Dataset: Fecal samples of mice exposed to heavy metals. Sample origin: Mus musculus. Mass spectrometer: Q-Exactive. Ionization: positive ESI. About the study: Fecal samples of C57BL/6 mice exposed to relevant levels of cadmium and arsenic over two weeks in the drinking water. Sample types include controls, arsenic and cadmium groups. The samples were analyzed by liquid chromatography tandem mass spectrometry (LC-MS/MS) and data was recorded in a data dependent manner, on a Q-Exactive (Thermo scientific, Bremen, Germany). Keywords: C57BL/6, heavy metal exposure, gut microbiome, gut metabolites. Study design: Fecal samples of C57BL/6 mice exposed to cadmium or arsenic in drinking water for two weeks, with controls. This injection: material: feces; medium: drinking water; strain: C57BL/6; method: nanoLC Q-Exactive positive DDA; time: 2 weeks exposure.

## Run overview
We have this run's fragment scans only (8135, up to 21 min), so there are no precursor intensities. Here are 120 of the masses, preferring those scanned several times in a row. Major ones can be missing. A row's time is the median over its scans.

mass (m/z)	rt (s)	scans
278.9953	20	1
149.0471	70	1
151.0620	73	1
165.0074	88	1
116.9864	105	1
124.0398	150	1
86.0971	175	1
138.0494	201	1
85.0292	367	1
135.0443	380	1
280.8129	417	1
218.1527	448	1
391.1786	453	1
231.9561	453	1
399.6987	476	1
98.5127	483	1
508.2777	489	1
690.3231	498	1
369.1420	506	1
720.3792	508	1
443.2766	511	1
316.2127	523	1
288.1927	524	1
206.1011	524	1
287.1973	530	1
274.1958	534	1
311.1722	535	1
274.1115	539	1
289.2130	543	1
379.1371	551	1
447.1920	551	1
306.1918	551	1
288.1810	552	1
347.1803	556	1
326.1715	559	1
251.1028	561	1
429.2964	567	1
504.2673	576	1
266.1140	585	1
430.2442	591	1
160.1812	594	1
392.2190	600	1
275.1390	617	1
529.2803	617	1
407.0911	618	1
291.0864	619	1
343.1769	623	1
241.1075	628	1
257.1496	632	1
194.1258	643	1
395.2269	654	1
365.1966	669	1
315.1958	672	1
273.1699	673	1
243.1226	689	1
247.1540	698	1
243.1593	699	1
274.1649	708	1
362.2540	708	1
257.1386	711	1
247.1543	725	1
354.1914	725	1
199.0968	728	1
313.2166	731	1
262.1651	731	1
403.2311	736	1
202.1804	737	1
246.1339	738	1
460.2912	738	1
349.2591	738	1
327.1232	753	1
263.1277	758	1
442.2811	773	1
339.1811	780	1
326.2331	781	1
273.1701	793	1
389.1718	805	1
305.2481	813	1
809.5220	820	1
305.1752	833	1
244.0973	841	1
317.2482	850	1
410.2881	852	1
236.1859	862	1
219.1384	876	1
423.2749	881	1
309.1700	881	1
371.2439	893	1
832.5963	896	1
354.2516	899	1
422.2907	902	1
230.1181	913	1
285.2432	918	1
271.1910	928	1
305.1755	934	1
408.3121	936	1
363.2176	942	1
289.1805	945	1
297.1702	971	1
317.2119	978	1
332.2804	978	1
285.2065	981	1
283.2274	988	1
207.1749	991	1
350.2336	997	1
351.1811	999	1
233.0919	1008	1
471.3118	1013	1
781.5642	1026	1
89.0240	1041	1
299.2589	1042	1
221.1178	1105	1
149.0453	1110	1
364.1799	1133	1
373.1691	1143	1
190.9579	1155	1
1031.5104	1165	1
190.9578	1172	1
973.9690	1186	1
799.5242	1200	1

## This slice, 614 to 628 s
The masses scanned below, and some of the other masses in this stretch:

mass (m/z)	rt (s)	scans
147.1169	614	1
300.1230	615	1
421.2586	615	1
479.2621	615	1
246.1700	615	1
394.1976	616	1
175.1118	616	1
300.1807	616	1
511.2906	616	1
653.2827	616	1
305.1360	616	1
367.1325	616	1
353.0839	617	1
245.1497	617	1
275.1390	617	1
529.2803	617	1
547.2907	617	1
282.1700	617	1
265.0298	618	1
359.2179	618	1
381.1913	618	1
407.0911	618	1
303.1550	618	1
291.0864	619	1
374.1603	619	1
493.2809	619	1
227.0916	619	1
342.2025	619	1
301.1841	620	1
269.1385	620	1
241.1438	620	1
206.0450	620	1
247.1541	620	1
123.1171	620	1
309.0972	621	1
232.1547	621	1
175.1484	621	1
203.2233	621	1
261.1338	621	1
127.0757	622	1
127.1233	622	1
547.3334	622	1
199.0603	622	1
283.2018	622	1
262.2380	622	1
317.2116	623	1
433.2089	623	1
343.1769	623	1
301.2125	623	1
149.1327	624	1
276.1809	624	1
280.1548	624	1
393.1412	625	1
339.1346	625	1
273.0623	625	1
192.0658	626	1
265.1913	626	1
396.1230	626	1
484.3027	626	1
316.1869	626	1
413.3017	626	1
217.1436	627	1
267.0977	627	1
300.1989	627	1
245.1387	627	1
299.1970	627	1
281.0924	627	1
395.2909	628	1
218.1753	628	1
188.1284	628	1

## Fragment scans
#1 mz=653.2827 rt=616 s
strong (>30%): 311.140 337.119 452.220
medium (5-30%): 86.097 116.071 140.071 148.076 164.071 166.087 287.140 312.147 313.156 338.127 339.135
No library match. No formula scored well. Low-mass fragments fit 116.071 C5H10NO2+, 86.097 C5H12N+.

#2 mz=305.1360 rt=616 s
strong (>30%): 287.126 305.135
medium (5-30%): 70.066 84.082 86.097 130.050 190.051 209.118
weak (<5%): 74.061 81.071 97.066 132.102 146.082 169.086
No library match. No formula scored well. Losses from the precursor: H2O to 287.126. Low-mass fragments fit 146.082 C6H12NO3+, 130.050 C5H8NO3+, 97.066 C6H9O+, 86.097 C5H12N+, 84.082 C5H10N+, 81.071 C6H9+, 74.061 C3H8NO+, 70.066 C4H8N+.

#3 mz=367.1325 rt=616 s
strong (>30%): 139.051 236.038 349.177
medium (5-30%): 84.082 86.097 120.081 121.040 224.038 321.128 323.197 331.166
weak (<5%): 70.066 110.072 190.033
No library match. No formula scored well. Losses from the precursor: CH2O2 to 321.128. Low-mass fragments fit 139.051 C6H7N2O2+, 120.081 C8H10N+, 86.097 C5H12N+, 84.082 C5H10N+.

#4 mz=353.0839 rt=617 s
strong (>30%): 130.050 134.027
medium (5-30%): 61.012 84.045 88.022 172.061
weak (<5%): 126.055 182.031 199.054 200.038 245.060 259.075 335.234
Best ion formula, uncertain: C12H21N2O6S2+. Confidence 0.62.
Assigned peaks:
61.012: C2H5S+
84.045: C4H6NO+
88.022: C3H6NS+
130.050: C5H8NO3+
134.027: C4H8NO2S+
172.061: C7H10NO4+
Ranked candidates for C12H20N2O6S2 [M+H]+:
CSCSCC(NC(=O)CCC(NC(C)=O)C(=O)O)C(=O)O (in silico): 10%
other: 90%

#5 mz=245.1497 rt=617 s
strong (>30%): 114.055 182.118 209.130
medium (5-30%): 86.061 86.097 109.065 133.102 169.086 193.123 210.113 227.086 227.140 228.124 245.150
Ion C11H21N2O4+, likely [M+H]+ of C11H20N2O4; structure open. Confidence 0.77.
Assigned peaks:
86.061: C4H8NO+
86.097: C5H12N+
109.065: C7H9O+
114.055: C5H8NO2+
133.102: C10H13+
169.086: C9H13O3+ loss of C2H8N2O
182.118: C10H16NO2+ loss of CH5NO2
209.130: C11H17N2O2+ loss of 2 H2O
210.113: C11H16NO3+ loss of H2O + NH3
227.140: C11H19N2O3+ loss of H2O
228.124: C11H18NO4+ loss of NH3
245.150: C11H21N2O4+ (precursor)

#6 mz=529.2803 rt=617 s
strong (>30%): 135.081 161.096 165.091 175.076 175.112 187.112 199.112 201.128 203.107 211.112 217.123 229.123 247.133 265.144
Best ion formula, uncertain: C30H41O8+. Confidence 0.63.
Assigned peaks:
135.081: C9H11O+
161.096: C11H13O+
165.091: C10H13O2+
175.076: C11H11O2+
175.112: C12H15O+
187.112: C13H15O+
199.112: C14H15O+
201.128: C14H17O+
203.107: C13H15O2+
211.112: C15H15O+
217.123: C14H17O2+
229.123: C15H17O2+
247.133: C15H19O3+
265.144: C15H21O4+

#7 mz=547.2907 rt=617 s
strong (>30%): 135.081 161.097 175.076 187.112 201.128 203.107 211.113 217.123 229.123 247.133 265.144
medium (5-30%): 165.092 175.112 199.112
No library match. No formula scored well.

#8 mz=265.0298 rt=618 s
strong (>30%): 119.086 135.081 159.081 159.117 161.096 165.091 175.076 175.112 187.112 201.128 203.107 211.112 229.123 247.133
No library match. No formula scored well.

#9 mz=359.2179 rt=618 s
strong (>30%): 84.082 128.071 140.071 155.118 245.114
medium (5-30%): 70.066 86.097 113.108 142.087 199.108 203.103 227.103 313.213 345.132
Ion C17H31N2O6+, likely [M+H]+ of C17H30N2O6; structure open. Confidence 0.95. Class: Carboxylic acids and derivatives.
Assigned peaks:
70.066: C4H8N+
84.082: C5H10N+
86.097: C5H12N+
113.108: C6H13N2+
128.071: C6H10NO2+
140.071: C7H10NO2+
142.087: C7H12NO2+
155.118: C8H15N2O+
199.108: C9H15N2O3+
203.103: C8H15N2O4+
227.103: C10H15N2O4+
245.114: C10H17N2O5+
313.213: C16H29N2O4+ loss of CH2O2

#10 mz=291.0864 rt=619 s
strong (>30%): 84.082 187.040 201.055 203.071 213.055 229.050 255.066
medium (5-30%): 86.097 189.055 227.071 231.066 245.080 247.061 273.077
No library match. Ranked ion formulas (unconfirmed): C10H16ClN4O4+, score 0.11. Losses from the precursor: H2O to 273.077, 2 H2O to 255.066, C2H4O2 to 231.066, CH2O2 + H2O to 227.071. Low-mass fragments fit 86.097 C5H12N+, 84.082 C5H10N+.

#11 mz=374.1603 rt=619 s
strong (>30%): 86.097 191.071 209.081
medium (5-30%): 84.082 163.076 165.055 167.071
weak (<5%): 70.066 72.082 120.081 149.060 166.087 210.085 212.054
Best ion formula, uncertain: C20H24NO6+. Confidence 0.90.
Assigned peaks:
84.082: C5H10N+
86.097: C5H12N+
120.081: C8H10N+
149.060: C9H9O2+
163.076: C10H11O2+
165.055: C9H9O3+
166.087: C9H12NO2+
167.071: C9H11O3+
191.071: C11H11O3+
209.081: C11H13O4+

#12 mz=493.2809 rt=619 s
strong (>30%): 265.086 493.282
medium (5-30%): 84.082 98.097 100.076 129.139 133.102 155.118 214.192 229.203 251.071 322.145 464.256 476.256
Ion C28H37N4O4+, likely [M+H]+ of C28H36N4O4; structure open. Confidence 0.72.
Assigned peaks:
84.082: C5H10N+
98.097: C6H12N+
100.076: C5H10NO+
129.139: C7H17N2+
133.102: C10H13+
155.118: C8H15N2O+
214.192: C11H24N3O+
229.203: C11H25N4O+
251.071: C16H11O3+
265.086: C17H13O3+
322.145: C20H20NO3+
464.256: C27H34N3O4+ loss of CH3N
476.256: C28H34N3O4+ loss of NH3
493.282: C28H37N4O4+ (precursor)
Ranked candidates for C28H36N4O4 [M+H]+:
O=C1C2c3cc(ccc3OC2c2ccc(O)cc2)C2CC(O)=NCCCN1CCCCNCCCN2: 43%
O=C1CC2NCCCNCCCCN(CCCN1)C(=O)C1c3c(cccc32)OC1c1ccc(O)cc1: 6%
other: 51%

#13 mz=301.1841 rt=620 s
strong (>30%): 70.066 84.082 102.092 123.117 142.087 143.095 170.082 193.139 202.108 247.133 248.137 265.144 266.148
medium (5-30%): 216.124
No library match. No formula scored well. Losses from the precursor: H2O + NH3 to 266.148. Low-mass fragments fit 123.117 C9H15+, 102.092 C5H12NO+, 84.082 C5H10N+, 70.066 C4H8N+.

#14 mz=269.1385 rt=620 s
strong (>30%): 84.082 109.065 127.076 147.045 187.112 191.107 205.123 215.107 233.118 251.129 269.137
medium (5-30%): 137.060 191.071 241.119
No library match. No formula scored well. Losses from the precursor: H2O to 251.129, 2 H2O to 233.118, 3 H2O to 215.107, CH2O2 + H2O to 205.123. Low-mass fragments fit 109.065 C7H9O+, 84.082 C5H10N+.

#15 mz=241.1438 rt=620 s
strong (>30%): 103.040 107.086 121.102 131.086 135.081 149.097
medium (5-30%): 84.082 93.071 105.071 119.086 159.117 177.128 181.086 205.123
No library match. No formula scored well. Losses from the precursor: 2 H2O to 205.123, CH2O2 + H2O to 177.128. Low-mass fragments fit 121.102 C9H13+, 119.086 C9H11+, 107.086 C8H11+, 105.071 C8H9+, 103.040 C4H7O3+, 93.071 C7H9+, 84.082 C5H10N+.

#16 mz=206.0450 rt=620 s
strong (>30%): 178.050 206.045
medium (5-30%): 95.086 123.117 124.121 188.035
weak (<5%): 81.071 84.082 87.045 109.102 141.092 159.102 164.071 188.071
Ion C10H8NO4+, likely [M+H]+ of C10H7NO4; structure open. Confidence 0.97.
Assigned peaks:
178.050: C9H8NO3+ loss of CO
188.035: C10H6NO3+ loss of H2O
206.045: C10H8NO4+ (precursor)

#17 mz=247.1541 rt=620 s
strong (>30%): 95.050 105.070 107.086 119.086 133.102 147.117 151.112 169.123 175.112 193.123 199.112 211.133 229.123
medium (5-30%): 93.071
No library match. No formula scored well. Losses from the precursor: 2 H2O to 211.133, 3 H2O to 193.123. Low-mass fragments fit 93.071 C7H9+.

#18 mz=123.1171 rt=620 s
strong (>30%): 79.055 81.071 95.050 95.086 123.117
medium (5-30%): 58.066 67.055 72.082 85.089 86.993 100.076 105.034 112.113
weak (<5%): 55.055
Composition C9H15+; not identified further. A better scan would help confirm this. Confidence 0.96.
Assigned peaks:
55.055: C4H7+ loss of C5H8
67.055: C5H7+ loss of C4H8
79.055: C6H7+ loss of C3H8
81.071: C6H9+ loss of C3H6
95.086: C7H11+ loss of C2H4
123.117: C9H15+ (precursor)

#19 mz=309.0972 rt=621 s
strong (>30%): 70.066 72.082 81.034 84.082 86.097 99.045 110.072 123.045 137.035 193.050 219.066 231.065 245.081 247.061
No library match. No formula scored well. Losses from the precursor: CH2O2 + H2O to 245.081. Low-mass fragments fit 123.045 C7H7O2+, 99.045 C5H7O2+, 86.097 C5H12N+, 84.082 C5H10N+, 81.034 C5H5O+, 72.082 C4H10N+, 70.066 C4H8N+.

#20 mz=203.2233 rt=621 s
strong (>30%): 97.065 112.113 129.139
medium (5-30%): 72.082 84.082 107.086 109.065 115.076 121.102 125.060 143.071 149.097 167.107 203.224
[M+H]+ of C10H26N4; best candidate, uncertain: Spermine, NCCCNCCCCNCCCN. Much of the strong signal is not assigned to this ion.

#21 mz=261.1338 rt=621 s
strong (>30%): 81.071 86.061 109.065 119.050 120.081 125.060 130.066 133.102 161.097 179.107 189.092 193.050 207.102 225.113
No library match. No formula scored well. Losses from the precursor: 2 H2O to 225.113, 3 H2O to 207.102, C6H12O6 to 81.071. Low-mass fragments fit 130.066 C9H8N+, 120.081 C8H10N+, 109.065 C7H9O+, 86.061 C4H8NO+, 81.071 C6H9+.

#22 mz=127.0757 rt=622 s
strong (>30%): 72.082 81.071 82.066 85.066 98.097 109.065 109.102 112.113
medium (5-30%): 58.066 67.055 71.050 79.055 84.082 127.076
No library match. No formula scored well. Losses from the precursor: H2O to 109.065, C2H2O to 85.066, CH2O2 to 81.071, C2H4O2 to 67.055. Low-mass fragments fit 109.065 C7H9O+, 85.066 C5H9O+, 82.066 C5H8N+, 81.071 C6H9+, 79.055 C6H7+, 71.050 C4H7O+, 67.055 C5H7+, 58.066 C3H8N+.

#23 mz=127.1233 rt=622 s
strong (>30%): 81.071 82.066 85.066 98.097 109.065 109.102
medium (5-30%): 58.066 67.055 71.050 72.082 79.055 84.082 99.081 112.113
Ion C7H15N2+, likely [M+H]+ of C7H14N2; structure open. Confidence 0.85.
Assigned peaks:
58.066: C3H8N+ loss of C4H7N
67.055: C5H7+ loss of C2H8N2
72.082: C4H10N+ loss of C3H5N
81.071: C6H9+ loss of CH6N2
82.066: C5H8N+ loss of C2H7N
84.082: C5H10N+ loss of C2H5N
98.097: C6H12N+ loss of CH3N

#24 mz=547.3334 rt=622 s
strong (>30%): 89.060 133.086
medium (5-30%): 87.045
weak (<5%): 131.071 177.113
[M+H]+ of C24H50O13, probably dodecaethylene glycol, OCCOCCOCCOCCOCCOCCOCCOCCOCCOCCOCCOCCO. Confidence 0.84.
Assigned peaks:
87.045: C4H7O2+
89.060: C4H9O2+ (piece *CCOCCO)
133.086: C6H13O3+ (piece *CCOCCOCCO)
Ranked candidates for C24H50O13 [M+H]+:
dodecaethylene glycol, OCCOCCOCCOCCOCCOCCOCCOCCOCCOCCOCCOCCO: 84%
other: 16%

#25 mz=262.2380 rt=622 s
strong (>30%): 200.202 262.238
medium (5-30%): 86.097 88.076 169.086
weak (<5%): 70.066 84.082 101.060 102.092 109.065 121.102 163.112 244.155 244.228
Best ion formula, uncertain: C14H32NO3+. Confidence 0.81.
Assigned peaks:
70.066: C4H8N+
84.082: C5H10N+
86.097: C5H12N+
88.076: C4H10NO+
101.060: C5H9O2+
102.092: C5H12NO+
109.065: C7H9O+
121.102: C9H13+
200.202: C12H26NO+ loss of C2H6O2
244.228: C14H30NO2+ loss of H2O
262.238: C14H32NO3+ (precursor)

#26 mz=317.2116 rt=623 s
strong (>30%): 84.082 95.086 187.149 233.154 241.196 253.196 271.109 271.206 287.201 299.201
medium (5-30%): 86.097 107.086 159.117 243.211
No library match. No formula scored well. Losses from the precursor: H2O to 299.201, CH2O to 287.201, CH2O2 to 271.206, CH2O2 + H2O to 253.196. Low-mass fragments fit 159.117 C12H15+, 107.086 C8H11+, 95.086 C7H11+, 86.097 C5H12N+, 84.082 C5H10N+.

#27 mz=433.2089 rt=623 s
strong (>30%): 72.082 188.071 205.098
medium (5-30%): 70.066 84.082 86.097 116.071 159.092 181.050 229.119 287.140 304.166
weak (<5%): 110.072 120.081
[M+H]+ of C21H28N4O6; a weak lead is CC(C)C(N)C(=O)NC(CCC(=O)O)C(=O)NC(Cc1c[nH]c2ccccc12)C(=O)O or something close to it. Confidence 0.52.
Assigned peaks:
70.066: C4H8N+
72.082: C4H10N+
84.082: C5H10N+
86.097: C5H12N+
116.071: C5H10NO2+
120.081: C8H10N+
159.092: C10H11N2+
181.050: C9H9O4+
188.071: C11H10NO2+
205.098: C11H13N2O2+
229.119: C10H17N2O4+
287.140: C16H19N2O3+
304.166: C16H22N3O3+
Ranked candidates for C21H28N4O6 [M+H]+:
CC(C)C(N)C(=O)NC(CCC(=O)O)C(=O)NC(Cc1c[nH]c2ccccc12)C(=O)O: 18%
CC(C)C(NC(=O)C(N)CCC(=O)O)C(=O)NC(Cc1c[nH]c2ccccc12)C(=O)O: 7%
other: 75%

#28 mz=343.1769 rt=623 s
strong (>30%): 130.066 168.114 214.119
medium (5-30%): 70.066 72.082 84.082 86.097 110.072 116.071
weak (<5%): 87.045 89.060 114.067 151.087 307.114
Ion C18H23N4O3+, likely [M+H]+ of C18H22N4O3; structure open. Confidence 0.73.
Assigned peaks:
70.066: C4H8N+
72.082: C4H10N+
84.082: C5H10N+
86.097: C5H12N+
87.045: C4H7O2+
110.072: C5H8N3+
116.071: C5H10NO2+
130.066: C9H8N+
168.114: C8H14N3O+
214.119: C9H16N3O3+

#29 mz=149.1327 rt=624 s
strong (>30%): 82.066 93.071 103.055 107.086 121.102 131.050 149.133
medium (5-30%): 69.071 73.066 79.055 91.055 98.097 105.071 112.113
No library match. No formula scored well. Losses from the precursor: C2H4 to 121.102, C3H6 to 107.086, C4H8 to 93.071. Low-mass fragments fit 121.102 C9H13+, 107.086 C8H11+, 105.071 C8H9+, 93.071 C7H9+, 91.055 C7H7+, 79.055 C6H7+, 69.071 C5H9+.

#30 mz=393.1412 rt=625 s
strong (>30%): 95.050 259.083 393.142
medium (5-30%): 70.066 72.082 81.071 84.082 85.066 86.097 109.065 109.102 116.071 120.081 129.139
[M+H]+ of C17H20N4O7; a weak lead is COc1cc2c(cc1C)nc1c(=O)[nH]c(=O)nc-1n2CC(O)C(O)C(O)CO or something close to it. Confidence 0.50.
Assigned peaks:
70.066: C4H8N+
72.082: C4H10N+
81.071: C6H9+
84.082: C5H10N+
85.066: C5H9O+
86.097: C5H12N+
95.050: C6H7O+
109.065: C7H9O+
109.102: C8H13+
116.071: C5H10NO2+
120.081: C8H10N+
393.142: C17H21N4O7+ (precursor)

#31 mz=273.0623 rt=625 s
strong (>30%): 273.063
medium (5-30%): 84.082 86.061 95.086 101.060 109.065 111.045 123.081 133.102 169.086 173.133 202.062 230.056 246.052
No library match. No formula scored well. Losses from the precursor: HCN to 246.052, HNCO to 230.056. Low-mass fragments fit 111.045 C6H7O2+, 109.065 C7H9O+, 101.060 C5H9O2+, 95.086 C7H11+, 86.061 C4H8NO+.

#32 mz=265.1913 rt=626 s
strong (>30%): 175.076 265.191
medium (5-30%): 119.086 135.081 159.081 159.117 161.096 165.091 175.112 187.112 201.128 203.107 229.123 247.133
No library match. Ranked ion formulas (unconfirmed): C15H25N2O2+, score 0.21. Low-mass fragments fit 159.117 C12H15+, 119.086 C9H11+.

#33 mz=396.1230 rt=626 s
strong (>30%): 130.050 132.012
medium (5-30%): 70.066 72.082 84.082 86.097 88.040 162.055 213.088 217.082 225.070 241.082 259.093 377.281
Best ion formula, uncertain: C17H22N3O6S+. Confidence 0.69.
Assigned peaks:
70.066: C4H8N+
72.082: C4H10N+
84.082: C5H10N+
86.097: C5H12N+
88.040: C3H6NO2+
130.050: C5H8NO3+
132.012: C4H6NO2S+
162.055: C9H8NO2+
213.088: C9H13N2O4+
217.082: C8H13N2O5+
225.070: C10H13N2O2S+
241.082: C10H13N2O5+
259.093: C10H15N2O6+
Ranked candidates for C17H21N3O6S [M+H]+:
CC(=O)NC(CSC(CC(=O)NC(=O)Cc1ccccc1)C(N)=O)C(=O)O (in silico): 8%
CC(=O)NC(CSC(CC(N)=O)C(=O)NC(=O)Cc1ccccc1)C(=O)O (in silico): 6%
other: 86%

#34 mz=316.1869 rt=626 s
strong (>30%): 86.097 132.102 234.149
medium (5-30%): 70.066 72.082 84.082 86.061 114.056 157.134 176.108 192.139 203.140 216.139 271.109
Best ion formula, uncertain: C14H26N3O5+. A better scan would help confirm this.

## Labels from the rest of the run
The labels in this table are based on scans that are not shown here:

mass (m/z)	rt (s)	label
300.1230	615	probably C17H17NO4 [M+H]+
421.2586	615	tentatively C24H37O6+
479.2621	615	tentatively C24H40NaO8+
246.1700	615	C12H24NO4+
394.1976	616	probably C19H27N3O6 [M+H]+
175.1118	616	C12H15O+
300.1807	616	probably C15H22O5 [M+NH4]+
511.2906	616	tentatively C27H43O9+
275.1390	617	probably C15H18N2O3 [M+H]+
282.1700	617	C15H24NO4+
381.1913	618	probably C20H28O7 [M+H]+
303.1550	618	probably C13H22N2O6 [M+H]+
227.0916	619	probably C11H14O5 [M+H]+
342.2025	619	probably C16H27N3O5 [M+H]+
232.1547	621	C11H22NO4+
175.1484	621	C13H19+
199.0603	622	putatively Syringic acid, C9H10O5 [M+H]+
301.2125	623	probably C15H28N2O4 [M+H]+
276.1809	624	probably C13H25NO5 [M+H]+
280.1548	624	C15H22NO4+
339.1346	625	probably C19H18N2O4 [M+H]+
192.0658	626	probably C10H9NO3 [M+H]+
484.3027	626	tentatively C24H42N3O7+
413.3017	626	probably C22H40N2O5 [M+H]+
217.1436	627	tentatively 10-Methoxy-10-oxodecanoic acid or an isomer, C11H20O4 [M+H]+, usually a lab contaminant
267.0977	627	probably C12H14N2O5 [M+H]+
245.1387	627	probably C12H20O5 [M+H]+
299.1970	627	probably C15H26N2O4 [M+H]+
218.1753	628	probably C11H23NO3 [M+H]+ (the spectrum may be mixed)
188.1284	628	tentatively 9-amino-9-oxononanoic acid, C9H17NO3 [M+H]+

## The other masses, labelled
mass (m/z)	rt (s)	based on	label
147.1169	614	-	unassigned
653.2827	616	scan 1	unassigned
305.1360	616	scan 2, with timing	probably [M+Na]+ of the molecule that gives 300.1807 (C15H22O5)
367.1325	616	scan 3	unassigned
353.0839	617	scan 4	tentatively C12H21N2O6S2+
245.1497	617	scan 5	probably C11H20N2O4 [M+H]+
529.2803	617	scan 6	tentatively C30H41O8+
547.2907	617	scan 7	unassigned
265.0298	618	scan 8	unassigned
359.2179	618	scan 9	probably C17H30N2O6 [M+H]+
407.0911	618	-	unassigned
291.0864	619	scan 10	unassigned
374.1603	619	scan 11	tentatively C20H24NO6+
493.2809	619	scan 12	probably C28H36N4O4 [M+H]+
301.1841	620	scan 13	unassigned
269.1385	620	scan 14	unassigned
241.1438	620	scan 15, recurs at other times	unassigned (perhaps background, or a peak's tail)
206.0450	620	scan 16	probably C10H7NO4 [M+H]+
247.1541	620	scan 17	unassigned
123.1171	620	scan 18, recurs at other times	probably C9H15+ (perhaps background, or a peak's tail)
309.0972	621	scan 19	unassigned
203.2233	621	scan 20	tentatively Spermine, C10H26N4 [M+H]+ (the spectrum may be mixed)
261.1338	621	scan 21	unassigned
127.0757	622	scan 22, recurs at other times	unassigned (perhaps background, or a peak's tail)
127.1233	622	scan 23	probably C7H14N2 [M+H]+
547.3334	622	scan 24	likely dodecaethylene glycol, C24H50O13 [M+H]+, usually a lab contaminant
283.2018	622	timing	probably [M+H-H2O]+ of the molecule that gives 301.2125 (C15H28N2O4)
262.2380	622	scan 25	tentatively C14H32NO3+
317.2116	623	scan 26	unassigned
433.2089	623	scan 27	tentatively CC(C)C(N)C(=O)NC(CCC(=O)O)C(=O)NC(Cc1c[nH]c2ccccc12)C(=O)O or an isomer, C21H28N4O6 [M+H]+
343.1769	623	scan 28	probably C18H22N4O3 [M+H]+
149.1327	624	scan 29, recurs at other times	unassigned (perhaps background, or a peak's tail)
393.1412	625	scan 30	tentatively COc1cc2c(cc1C)nc1c(=O)[nH]c(=O)nc-1n2CC(O)C(O)C(O)CO or an isomer, C17H20N4O7 [M+H]+
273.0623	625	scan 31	unassigned
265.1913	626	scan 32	unassigned
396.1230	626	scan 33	tentatively C17H22N3O6S+
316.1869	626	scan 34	tentatively C14H26N3O5+
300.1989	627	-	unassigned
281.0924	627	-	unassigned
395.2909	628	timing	probably [M+H-H2O]+ of the molecule that gives 413.3017 (C22H40N2O5)

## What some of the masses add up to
- At 616 s, 2 masses probably come from one molecule, C15H22O5: 300.1807 [M+NH4]+ and 305.1360 [M+Na]+.
- At 623 s, 2 masses probably come from one molecule, C15H28N2O4: 301.2125 [M+H]+ and 283.2018 [M+H-H2O]+.
- At 626 s, 2 masses probably come from one molecule, C22H40N2O5: 413.3017 [M+H]+ and 395.2909 [M+H-H2O]+.